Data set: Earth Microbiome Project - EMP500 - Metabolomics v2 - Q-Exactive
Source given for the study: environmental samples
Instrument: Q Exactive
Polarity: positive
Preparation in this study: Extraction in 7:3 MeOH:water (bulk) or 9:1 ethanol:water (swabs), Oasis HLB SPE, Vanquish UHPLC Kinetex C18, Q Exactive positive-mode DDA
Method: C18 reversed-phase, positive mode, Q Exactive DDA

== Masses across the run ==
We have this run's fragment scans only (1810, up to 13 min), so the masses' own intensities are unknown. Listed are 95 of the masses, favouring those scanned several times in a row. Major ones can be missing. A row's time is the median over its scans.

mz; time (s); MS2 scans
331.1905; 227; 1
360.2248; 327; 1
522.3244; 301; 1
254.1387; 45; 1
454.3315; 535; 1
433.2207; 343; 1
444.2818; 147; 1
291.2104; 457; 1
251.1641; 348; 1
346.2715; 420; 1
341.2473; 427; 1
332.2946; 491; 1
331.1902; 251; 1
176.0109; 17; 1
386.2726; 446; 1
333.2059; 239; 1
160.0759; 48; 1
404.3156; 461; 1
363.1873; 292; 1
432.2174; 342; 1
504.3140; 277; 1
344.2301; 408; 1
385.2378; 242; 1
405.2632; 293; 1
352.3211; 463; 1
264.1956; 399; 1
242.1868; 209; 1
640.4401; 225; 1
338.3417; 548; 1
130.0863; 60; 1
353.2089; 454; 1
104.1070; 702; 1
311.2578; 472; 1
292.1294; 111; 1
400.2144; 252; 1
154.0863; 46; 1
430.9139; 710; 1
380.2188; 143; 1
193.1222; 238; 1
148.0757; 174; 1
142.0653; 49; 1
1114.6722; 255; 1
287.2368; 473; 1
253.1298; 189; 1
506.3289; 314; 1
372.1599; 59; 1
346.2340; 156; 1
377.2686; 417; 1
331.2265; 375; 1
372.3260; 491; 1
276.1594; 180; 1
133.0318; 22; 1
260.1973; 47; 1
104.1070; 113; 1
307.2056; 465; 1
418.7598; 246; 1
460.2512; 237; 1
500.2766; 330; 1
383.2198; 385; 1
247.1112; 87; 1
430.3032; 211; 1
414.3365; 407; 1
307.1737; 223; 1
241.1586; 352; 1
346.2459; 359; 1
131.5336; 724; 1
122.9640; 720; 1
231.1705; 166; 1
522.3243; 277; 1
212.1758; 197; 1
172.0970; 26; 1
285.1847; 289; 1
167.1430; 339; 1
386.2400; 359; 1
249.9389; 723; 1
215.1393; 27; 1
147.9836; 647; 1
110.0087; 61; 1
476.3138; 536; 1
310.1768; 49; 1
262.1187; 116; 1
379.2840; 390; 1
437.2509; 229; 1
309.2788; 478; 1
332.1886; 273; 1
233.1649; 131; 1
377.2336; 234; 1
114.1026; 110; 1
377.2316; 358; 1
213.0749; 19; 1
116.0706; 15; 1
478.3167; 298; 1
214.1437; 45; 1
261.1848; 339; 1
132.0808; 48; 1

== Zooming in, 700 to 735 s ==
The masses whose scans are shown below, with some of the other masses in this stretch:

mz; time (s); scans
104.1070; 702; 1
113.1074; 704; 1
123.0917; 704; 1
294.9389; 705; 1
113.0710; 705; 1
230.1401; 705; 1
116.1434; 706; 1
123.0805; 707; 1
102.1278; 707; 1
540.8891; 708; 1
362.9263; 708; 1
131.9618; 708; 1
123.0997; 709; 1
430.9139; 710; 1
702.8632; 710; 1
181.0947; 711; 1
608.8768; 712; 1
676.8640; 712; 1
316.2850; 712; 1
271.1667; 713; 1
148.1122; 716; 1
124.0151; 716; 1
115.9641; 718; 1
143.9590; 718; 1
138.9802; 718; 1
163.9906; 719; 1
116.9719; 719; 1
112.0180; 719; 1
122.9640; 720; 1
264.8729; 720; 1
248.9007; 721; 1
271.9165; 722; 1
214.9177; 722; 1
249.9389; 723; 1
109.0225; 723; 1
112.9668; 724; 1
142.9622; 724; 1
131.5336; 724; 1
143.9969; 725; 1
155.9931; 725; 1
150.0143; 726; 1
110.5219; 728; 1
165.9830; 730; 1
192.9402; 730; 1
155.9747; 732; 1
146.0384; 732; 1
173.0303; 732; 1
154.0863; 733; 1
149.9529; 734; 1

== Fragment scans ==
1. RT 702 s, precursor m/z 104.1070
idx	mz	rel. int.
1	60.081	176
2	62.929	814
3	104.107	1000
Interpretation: Composition C5H14NO+; not identified further.

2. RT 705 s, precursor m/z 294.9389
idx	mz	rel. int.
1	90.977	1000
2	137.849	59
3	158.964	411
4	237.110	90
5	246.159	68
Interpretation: Reads as salt cluster ion.

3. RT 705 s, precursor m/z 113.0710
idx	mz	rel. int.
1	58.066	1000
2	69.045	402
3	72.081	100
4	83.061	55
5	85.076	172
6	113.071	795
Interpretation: Composition C5H9N2O+; not identified further.
Assigned peaks:
113.071 C5H9N2O+ precursor
85.076 C4H9N2+ loss of CO
83.061 C4H7N2+ loss of CH2O
69.045 C3H5N2+ loss of C2H4O
58.066 C3H8N+ loss of C2HNO

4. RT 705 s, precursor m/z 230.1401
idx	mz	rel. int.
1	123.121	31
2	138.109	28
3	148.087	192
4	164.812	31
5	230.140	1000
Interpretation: Ion formula probably C12H16N5+.
Assigned peaks:
230.140 C12H16N5+ precursor
148.087 C8H10N3+ loss of C4H6N2

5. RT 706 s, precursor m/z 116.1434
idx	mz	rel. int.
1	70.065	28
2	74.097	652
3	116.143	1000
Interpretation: C7H18N+; most likely C7H17N as [M+H]+. No structure assigned. Class: Organonitrogen compounds.
Assigned peaks:
116.143 C7H18N+ precursor
74.097 C4H12N+ loss of C3H6

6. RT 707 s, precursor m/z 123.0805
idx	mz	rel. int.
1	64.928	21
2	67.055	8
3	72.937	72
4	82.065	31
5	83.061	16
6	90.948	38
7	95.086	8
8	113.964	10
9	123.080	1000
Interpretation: Ion formula probably C8H11O+.

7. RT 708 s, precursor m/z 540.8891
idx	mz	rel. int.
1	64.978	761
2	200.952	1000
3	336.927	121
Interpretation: Reads as inorganic or metal-containing ion.

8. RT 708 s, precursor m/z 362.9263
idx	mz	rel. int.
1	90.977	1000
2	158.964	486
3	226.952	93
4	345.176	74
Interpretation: Reads as salt cluster ion.

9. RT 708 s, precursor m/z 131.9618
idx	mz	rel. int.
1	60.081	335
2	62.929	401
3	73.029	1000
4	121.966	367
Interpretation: Reads as inorganic or metal-containing ion. This scan alone may not settle the call.

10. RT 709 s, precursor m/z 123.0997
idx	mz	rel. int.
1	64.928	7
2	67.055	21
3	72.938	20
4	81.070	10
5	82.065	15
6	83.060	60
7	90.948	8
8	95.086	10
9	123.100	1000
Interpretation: Unassigned.

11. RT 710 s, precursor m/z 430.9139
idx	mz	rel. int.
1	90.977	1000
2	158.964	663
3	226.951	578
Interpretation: Reads as salt cluster ion.

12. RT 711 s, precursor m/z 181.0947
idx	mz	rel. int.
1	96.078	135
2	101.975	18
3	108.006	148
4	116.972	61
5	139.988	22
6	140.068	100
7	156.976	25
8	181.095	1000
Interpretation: C7H14N2NaO2+; most likely C7H14N2O2 as [M+Na]+. No structure assigned. This scan alone may not settle the call.
Assigned peaks:
181.095 C7H14N2NaO2+ precursor
140.068 C5H11NNaO2+ loss of C2H3N
108.006 C3H3NNaO2+ loss of C4H11N
96.078 C4H11NNa+ loss of C3H3NO2
Ranked candidates for C7H14N2O2 [M+Na]+:
N-(diethylcarbamoyl)acetamide, CCN(CC)C(=O)NC(C)=O: 13%
none of these: 87%

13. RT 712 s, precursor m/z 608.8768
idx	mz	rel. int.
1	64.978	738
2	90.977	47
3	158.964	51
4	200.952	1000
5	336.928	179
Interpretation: Reads as inorganic or metal-containing ion.

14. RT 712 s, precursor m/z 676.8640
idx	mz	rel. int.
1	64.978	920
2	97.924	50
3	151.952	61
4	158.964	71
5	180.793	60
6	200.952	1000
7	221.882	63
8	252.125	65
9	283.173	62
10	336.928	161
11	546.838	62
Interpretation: Reads as inorganic or metal-containing ion.

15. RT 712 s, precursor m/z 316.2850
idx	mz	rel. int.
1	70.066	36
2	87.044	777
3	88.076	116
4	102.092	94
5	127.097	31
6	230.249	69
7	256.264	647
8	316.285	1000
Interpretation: C18H38NO3+; most likely C18H37NO3 as [M+H]+. No structure assigned.
Assigned peaks:
316.285 C18H38NO3+ precursor
256.264 C16H34NO+ loss of C2H4O2
102.092 C5H12NO+
88.076 C4H10NO+
87.044 C4H7O2+
70.066 C4H8N+
Ranked candidates for C18H37NO3 [M+H]+:
2-[dodecyl(2-hydroxyethyl)amino]ethyl acetate, CCCCCCCCCCCCN(CCO)CCOC(C)=O: 57%
none of these: 43%

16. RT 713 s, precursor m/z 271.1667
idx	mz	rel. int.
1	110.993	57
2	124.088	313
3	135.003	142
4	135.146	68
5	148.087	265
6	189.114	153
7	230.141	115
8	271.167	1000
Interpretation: Ion formula probably C14H19N6+.
Assigned peaks:
271.167 C14H19N6+ precursor
230.141 C12H16N5+ loss of C2H3N
189.114 C10H13N4+ loss of C4H6N2
148.087 C8H10N3+ loss of C6H9N3
124.088 C6H10N3+ loss of C8H9N3

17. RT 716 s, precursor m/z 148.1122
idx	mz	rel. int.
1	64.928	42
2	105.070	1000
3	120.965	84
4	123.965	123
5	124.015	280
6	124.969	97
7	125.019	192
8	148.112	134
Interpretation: Composition C10H14N+; not identified further. This scan alone may not settle the call.
Assigned peaks:
148.112 C10H14N+ precursor
105.070 C8H9+ loss of C2H5N

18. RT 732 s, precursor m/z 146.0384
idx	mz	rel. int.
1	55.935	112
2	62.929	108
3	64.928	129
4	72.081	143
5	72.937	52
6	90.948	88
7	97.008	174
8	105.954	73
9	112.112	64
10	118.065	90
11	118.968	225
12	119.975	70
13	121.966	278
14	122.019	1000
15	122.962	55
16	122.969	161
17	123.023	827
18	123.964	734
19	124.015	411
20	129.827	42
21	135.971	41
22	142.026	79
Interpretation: Not annotated.

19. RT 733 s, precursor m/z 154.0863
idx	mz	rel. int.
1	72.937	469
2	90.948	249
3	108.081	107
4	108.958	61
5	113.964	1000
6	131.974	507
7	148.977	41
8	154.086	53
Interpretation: Ion formula probably C8H12NO2+. This spectrum alone may not be enough to confirm it. Much of the strong signal is not assigned to this ion.

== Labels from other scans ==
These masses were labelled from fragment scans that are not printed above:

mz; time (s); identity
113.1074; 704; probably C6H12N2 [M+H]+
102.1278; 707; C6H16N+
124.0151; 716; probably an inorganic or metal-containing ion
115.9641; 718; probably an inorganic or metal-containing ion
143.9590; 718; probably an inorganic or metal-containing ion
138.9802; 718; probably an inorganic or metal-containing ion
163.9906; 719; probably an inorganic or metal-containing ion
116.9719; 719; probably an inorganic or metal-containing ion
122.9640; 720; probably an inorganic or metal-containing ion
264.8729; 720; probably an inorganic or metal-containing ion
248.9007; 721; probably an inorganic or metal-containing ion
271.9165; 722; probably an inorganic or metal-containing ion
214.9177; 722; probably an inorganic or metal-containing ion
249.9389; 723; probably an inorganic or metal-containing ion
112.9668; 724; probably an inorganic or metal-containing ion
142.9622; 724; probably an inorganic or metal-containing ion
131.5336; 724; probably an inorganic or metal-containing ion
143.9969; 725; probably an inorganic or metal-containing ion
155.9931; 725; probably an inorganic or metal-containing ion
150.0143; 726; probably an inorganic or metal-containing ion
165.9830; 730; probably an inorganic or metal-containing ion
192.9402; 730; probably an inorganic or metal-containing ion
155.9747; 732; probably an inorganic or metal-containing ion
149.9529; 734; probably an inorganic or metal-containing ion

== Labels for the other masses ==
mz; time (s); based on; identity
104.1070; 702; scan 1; probably C5H14NO+
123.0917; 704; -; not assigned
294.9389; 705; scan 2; probably a salt cluster ion
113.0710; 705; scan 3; C5H9N2O+
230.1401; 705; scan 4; tentatively C12H16N5+
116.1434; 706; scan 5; probably C7H17N [M+H]+
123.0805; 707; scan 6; tentatively C8H11O+
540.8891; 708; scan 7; probably an inorganic or metal-containing ion
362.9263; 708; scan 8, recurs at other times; probably a salt cluster ion (perhaps background, or a peak's tail)
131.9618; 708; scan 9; probably an inorganic or metal-containing ion
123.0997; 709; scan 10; not assigned
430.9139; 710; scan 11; probably a salt cluster ion
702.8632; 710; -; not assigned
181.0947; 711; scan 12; probably C7H14N2O2 [M+Na]+
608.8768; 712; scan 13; probably an inorganic or metal-containing ion
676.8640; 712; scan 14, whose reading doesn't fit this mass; not assigned
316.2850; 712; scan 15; probably C18H37NO3 [M+H]+
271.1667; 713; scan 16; tentatively C14H19N6+
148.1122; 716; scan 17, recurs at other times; probably C10H14N+ (perhaps background, or a peak's tail)
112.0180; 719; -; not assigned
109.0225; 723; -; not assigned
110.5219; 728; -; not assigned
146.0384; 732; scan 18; not assigned
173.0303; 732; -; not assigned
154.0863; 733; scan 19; tentatively C8H12NO2+ (the spectrum may be mixed)